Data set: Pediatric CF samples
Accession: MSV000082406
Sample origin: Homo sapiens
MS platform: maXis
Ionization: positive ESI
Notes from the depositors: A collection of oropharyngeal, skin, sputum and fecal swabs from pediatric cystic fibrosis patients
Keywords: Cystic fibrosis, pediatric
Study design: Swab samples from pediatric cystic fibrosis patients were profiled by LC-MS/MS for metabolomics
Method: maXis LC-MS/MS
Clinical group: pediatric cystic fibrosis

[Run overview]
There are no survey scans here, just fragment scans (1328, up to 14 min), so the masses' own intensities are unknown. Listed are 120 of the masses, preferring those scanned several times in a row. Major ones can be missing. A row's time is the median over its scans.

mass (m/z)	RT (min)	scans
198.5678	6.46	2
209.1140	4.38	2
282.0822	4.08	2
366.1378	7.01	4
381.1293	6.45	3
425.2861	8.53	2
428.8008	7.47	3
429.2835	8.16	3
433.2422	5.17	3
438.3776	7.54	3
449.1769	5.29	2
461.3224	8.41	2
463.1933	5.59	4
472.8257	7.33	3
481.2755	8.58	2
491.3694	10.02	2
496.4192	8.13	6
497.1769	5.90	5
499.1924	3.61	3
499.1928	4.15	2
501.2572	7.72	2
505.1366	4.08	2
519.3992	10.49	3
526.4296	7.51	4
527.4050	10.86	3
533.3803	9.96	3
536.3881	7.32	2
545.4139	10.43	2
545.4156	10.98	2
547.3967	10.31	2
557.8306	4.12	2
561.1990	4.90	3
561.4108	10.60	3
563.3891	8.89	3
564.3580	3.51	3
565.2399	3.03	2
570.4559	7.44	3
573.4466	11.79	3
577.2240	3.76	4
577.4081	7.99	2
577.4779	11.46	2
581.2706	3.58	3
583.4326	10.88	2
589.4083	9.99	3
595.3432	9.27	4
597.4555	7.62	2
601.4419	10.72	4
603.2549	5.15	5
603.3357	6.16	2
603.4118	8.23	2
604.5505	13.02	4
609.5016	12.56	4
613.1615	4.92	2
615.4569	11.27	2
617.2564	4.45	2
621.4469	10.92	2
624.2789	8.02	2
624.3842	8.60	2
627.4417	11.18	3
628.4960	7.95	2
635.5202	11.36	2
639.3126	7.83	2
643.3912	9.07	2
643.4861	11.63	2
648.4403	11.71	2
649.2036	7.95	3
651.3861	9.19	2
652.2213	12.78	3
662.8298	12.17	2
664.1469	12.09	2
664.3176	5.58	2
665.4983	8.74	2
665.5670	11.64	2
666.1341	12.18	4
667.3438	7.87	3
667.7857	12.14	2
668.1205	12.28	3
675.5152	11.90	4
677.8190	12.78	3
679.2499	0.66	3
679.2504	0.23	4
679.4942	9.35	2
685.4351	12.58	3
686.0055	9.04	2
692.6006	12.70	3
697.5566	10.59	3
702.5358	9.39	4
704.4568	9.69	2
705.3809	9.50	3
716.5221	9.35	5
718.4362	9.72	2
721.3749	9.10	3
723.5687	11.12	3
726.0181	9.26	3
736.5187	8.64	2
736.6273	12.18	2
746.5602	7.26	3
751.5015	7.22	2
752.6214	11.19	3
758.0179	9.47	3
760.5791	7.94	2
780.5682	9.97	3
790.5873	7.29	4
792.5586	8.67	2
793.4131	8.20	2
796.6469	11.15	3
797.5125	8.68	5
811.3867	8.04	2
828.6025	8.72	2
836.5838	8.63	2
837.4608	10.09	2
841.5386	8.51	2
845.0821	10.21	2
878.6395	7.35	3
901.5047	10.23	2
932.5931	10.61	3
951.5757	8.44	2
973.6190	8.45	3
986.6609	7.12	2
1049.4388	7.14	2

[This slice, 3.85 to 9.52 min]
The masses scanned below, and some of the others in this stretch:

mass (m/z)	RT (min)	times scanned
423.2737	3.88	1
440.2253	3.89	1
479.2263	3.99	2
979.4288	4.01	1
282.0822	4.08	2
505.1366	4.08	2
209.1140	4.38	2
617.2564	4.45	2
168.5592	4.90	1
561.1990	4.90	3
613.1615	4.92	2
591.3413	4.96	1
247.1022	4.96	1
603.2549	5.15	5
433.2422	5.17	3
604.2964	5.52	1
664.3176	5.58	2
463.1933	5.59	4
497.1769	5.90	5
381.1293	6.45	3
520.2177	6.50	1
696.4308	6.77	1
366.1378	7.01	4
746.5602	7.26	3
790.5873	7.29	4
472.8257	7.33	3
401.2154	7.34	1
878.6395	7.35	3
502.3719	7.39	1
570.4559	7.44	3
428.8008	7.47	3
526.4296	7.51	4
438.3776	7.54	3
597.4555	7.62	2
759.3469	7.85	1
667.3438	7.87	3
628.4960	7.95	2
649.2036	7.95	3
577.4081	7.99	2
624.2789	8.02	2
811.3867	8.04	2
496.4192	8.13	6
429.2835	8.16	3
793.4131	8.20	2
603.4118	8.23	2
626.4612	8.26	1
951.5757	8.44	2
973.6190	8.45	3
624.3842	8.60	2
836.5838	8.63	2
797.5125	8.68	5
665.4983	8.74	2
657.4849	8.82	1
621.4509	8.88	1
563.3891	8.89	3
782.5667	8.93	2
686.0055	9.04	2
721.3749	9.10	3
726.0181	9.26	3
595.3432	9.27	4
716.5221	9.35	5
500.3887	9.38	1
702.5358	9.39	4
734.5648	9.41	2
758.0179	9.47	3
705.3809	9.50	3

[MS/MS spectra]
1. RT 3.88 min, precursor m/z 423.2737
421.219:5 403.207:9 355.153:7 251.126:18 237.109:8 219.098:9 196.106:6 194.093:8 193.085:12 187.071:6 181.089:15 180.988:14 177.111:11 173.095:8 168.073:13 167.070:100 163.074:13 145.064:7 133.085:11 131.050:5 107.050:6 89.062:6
Best ion formula, uncertain: C24H39O6+.
Possible structures for C24H38O6 [M+H]+ (probability): Antroquinonol P, COC1=C(OC)C(O)C(CC=C(C)CCC=C(C)CC(O)C=C(C)CO)C(C)C1=O 7%; CCCCCC(CC(=O)CC(CC(C)C)c1cc(OC)c(O)c(OC)c1)OC(C)=O (in silico) 3%; not listed 90%
Assigned peaks: 107.050: C7H7O+; 145.064: C10H9O+; 167.070: C9H11O3+; 173.095: C12H13O+; 193.085: C11H13O3+; 251.126: C14H19O4+

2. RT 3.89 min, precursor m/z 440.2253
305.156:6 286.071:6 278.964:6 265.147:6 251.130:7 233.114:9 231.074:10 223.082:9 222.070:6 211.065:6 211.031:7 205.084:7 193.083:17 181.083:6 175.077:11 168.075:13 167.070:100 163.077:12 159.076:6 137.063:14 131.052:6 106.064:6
Small ions: 159.076 C6H11N2O3+, 106.064 C7H8N+.

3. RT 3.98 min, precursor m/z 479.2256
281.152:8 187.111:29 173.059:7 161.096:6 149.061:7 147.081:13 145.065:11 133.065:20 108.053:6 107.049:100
Tentatively OCC1OC(OC(CCc2ccc(O)cc2)CC(O)CCc2ccc(O)cc2)C(O)C(O)C1O or a related isomer (C25H34O9, [M+H]+).
Assigned peaks: 107.049: C7H7O+; 133.065: C9H9O+; 145.065: C10H9O+; 147.081: C10H11O+; 161.096: C11H13O+; 173.059: C11H9O2+; 187.111: C13H15O+; 281.152: C19H21O2+

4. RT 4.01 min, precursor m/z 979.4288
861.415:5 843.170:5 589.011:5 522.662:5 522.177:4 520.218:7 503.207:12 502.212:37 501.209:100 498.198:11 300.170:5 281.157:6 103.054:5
Elutes with scan 3, and together they fit one molecule, C25H34O9, as [M+H]+ there and [2M+Na]+ here. Tentatively OCC1OC(OC(CCc2ccc(O)cc2)CC(O)CCc2ccc(O)cc2)C(O)C(O)C1O or a related isomer (C25H34O9, [2M+Na]+). Another ion of the same compound would help confirm this.
Assigned peaks: 103.054: C8H7+; 281.157: C12H25O7+

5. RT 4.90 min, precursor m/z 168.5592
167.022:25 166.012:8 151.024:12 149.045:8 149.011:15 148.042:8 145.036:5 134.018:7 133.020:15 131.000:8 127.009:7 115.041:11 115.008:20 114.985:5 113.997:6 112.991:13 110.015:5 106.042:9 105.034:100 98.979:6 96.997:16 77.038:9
No confident match or formula.

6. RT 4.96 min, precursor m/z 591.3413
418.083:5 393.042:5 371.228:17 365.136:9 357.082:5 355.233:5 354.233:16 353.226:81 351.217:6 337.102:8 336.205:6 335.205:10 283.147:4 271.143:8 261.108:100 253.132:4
Formula candidates: C35H47N2O6+, score 0.11.

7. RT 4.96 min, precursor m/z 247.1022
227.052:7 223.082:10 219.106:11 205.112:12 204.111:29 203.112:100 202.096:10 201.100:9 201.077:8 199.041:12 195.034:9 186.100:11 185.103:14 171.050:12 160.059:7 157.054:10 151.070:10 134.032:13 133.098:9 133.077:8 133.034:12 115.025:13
Mass differences fit CO to 219.106, CO2 to 203.112. Formula candidates: C8H15N4O5+, score 0.09.

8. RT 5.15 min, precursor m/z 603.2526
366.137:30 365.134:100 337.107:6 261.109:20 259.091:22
Not annotated.

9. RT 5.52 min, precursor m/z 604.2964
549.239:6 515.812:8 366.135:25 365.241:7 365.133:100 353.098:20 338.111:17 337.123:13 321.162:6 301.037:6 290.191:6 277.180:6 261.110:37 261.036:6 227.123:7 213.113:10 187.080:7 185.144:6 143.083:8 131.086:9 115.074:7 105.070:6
Small ions: 105.070 C8H9+.

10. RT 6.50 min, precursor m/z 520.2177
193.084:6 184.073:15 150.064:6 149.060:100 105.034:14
Ion C26H34NO10+, likely [M+NH4]+ of C26H30O10; structure open.
Possible structures for C26H30O10 [M+NH4]+ (probability): O=C(CCC(=O)OCCOCCOC(=O)c1ccccc1)OCCOCCOC(=O)c1ccccc1 (in silico) 23%; not listed 77%
Assigned peaks: 105.034: C7H5O+; 149.060: C9H9O2+

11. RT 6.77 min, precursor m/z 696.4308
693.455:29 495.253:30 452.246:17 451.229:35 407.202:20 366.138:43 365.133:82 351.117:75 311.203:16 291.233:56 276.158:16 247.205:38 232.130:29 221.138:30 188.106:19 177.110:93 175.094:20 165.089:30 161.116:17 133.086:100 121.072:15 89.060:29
Small ions: 133.086 C6H13O3+, 89.060 C4H9O2+. Often a marker: 133.086 (polyethylene glycol unit), 89.060 (polyethylene glycol unit); isomers are possible.

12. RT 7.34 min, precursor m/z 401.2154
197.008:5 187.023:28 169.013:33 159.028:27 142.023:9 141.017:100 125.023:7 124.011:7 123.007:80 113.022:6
Ion C20H33O8+, likely [M+H]+ of C20H32O8; structure open. Class: Carboxylic acids and derivatives.
Assigned peaks: 113.022: C5H5O3+; 125.023: C6H5O3+; 141.017: C6H5O4+; 159.028: C6H7O5+; 169.013: C7H5O5+; 187.023: C7H7O6+; 197.008: C8H5O6+

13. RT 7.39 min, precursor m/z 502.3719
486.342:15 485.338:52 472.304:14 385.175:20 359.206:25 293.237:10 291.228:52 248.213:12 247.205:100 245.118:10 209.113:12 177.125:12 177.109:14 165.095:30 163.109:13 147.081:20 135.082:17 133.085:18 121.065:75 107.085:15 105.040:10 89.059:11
Composition C27H52NO7+; not identified further.
Possible structures for C27H48O7 [M+NH4]+ (probability): CCCCCCCCCc1ccc(OCCOCCOCCOCCOCCOCCO)cc1 38%; CCCCCCCCCc1ccccc1OCCOCCOCCOCCOCCOCCO 23%; not listed 39%
Assigned peaks: 107.085: C8H11+; 121.065: C8H9O+; 147.081: C10H11O+; 247.205: C17H27O+; 248.213: C17H28O+•; 359.206: C18H31O7+

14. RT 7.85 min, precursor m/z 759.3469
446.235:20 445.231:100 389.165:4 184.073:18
Formula candidates: C42H51N2O11+, score 0.09.

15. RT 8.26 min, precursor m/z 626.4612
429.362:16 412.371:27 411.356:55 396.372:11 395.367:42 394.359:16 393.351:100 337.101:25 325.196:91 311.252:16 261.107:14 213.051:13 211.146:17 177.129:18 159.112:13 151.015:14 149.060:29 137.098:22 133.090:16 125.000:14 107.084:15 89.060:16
Best ion formula, uncertain: C35H64NO8+. A better scan would help confirm this. Some main peaks are unassigned, so the spectrum may be mixed.

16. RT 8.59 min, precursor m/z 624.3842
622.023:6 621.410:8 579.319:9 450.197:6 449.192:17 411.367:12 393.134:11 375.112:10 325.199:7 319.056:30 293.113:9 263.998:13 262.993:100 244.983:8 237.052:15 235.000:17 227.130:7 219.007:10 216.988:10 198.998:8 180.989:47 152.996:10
Best ion formula, uncertain: C30H59NO10P+.
Assigned peaks: 180.989: C4H6O6P+; 235.000: C7H8O7P+; 237.052: C8H14O6P+; 244.983: C8H6O7P+; 262.993: C8H8O8P+; 293.113: C12H22O6P+; 319.056: C12H16O8P+; 325.199: C18H29O5+

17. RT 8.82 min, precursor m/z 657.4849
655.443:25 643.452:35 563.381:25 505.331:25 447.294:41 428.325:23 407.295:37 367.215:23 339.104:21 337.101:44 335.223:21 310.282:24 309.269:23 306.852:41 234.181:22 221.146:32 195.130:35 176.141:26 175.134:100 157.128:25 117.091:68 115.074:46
Small ions: 117.091 C6H13O2+.

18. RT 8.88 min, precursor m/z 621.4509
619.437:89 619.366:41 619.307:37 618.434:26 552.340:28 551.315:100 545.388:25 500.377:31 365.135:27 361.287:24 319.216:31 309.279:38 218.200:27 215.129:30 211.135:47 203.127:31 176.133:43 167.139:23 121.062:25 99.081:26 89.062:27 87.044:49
Small ions: 87.044 C4H7O2+.

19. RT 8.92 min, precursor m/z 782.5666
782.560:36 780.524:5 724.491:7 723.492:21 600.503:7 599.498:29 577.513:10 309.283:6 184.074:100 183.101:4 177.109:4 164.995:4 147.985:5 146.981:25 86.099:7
Composition C42H82NNaO8P+; not identified further.
Assigned peaks: 146.981: C2H5NaO4P+; 183.101: C10H15O3+; 577.513: C35H70NaO4+; 723.492: C39H73NaO8P+; 782.560: C42H82NNaO8P+ (precursor)

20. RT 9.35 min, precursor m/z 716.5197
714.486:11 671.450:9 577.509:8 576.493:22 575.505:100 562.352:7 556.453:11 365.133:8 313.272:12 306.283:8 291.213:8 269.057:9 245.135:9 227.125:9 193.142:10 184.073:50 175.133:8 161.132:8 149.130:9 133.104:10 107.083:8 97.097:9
Composition C39H75NO8P+; not identified further.
Assigned peaks: 161.132: C12H17+; 175.133: C9H19O3+; 184.073: C5H15NO4P+; 193.142: C9H21O4+; 269.057: C12H14O5P+; 313.272: C19H37O3+; 562.352: C28H53NO8P+; 575.505: C37H67O4+

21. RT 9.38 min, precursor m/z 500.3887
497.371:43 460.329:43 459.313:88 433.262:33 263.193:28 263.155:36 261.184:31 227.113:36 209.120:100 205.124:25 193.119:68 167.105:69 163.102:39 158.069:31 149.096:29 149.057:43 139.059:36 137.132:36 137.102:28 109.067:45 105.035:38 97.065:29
Small ions: 137.132 C10H17+, 97.065 C6H9O+.

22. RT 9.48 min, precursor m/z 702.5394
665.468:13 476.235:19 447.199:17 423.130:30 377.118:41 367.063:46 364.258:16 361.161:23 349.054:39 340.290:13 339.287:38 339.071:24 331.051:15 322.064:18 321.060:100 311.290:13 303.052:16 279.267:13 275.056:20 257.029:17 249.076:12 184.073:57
Best ion formula, uncertain: C39H77NO7P+. A better scan would help confirm this.

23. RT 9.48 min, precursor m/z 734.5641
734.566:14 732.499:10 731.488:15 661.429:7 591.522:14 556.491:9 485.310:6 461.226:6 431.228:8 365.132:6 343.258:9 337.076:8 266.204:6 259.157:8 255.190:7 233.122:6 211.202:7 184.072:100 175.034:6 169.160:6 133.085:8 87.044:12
phosphatidylcholine; PC 32:0; C40H80NO8P; [M+H]+.
Assigned peaks: 87.044: C4H7O2+; 184.072: C5H15NO4P+; 556.491: C33H66NO5+; 734.566: C40H81NO8P+ (precursor)

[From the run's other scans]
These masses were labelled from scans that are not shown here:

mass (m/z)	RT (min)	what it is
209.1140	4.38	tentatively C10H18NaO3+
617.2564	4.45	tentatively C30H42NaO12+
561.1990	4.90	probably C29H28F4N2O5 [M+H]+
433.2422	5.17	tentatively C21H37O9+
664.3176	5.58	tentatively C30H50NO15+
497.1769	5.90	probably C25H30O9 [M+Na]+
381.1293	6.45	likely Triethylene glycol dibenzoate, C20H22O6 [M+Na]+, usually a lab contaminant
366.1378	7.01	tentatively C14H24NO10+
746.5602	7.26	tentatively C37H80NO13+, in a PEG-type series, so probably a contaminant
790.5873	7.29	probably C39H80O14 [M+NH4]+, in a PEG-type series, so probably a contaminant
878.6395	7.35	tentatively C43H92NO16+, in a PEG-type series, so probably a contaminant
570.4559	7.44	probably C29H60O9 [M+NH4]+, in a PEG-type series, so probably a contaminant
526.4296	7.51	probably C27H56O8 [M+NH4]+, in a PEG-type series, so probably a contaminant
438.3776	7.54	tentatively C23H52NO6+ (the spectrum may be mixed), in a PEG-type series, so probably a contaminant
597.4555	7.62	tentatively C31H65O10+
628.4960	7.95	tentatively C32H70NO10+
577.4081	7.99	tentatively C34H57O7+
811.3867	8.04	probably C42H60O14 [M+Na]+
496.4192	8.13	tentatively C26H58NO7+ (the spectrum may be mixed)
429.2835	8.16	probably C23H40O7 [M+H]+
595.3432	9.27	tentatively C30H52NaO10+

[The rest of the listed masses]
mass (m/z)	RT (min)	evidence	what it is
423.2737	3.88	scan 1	tentatively C24H39O6+
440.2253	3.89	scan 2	unassigned
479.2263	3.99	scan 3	tentatively OCC1OC(OC(CCc2ccc(O)cc2)CC(O)CCc2ccc(O)cc2)C(O)C(O)C1O or an isomer, C25H34O9 [M+H]+
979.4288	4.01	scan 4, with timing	probably [2M+Na]+ of the molecule that gives 479.2263 (C25H34O9)
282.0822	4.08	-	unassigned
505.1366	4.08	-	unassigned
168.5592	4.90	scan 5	unassigned
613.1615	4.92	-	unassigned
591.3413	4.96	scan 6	unassigned
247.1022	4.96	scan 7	unassigned
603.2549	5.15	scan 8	unassigned
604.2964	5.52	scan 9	unassigned
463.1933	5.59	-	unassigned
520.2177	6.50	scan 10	probably C26H30O10 [M+NH4]+
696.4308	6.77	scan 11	unassigned
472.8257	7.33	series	probably an ethoxylated polymer, in a series with steps of C2H4O
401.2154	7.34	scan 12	probably C20H32O8 [M+H]+
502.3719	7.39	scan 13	C27H52NO7+
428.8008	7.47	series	probably an ethoxylated polymer, in a series with steps of C2H4O
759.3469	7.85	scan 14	unassigned
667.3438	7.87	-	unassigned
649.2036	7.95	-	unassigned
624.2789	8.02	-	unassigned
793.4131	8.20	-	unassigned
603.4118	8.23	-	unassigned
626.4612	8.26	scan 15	tentatively C35H64NO8+ (the spectrum may be mixed)
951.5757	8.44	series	probably an ethoxylated polymer, in a series with steps of C2H4O
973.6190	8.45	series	probably an ethoxylated polymer, in a series with steps of C2H4O
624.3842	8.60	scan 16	tentatively C30H59NO10P+
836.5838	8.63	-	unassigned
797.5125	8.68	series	probably an ethoxylated polymer, in a series with steps of C2H4O
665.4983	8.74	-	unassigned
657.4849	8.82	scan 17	unassigned
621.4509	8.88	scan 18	unassigned
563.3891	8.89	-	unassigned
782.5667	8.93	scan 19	C42H82NNaO8P+
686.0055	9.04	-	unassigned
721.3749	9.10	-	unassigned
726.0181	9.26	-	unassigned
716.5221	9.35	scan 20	C39H75NO8P+
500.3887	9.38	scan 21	unassigned
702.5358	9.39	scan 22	tentatively C39H77NO7P+
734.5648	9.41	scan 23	PC 32:0, C40H80NO8P [M+H]+
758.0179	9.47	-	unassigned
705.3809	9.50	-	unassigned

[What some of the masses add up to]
- At 3.99 min, 2 masses probably come from one molecule, tentatively OCC1OC(OC(CCc2ccc(O)cc2)CC(O)CCc2ccc(O)cc2)C(O)C(O)C1O or an isomer (C25H34O9): 479.2263 [M+H]+ and 979.4288 [2M+Na]+.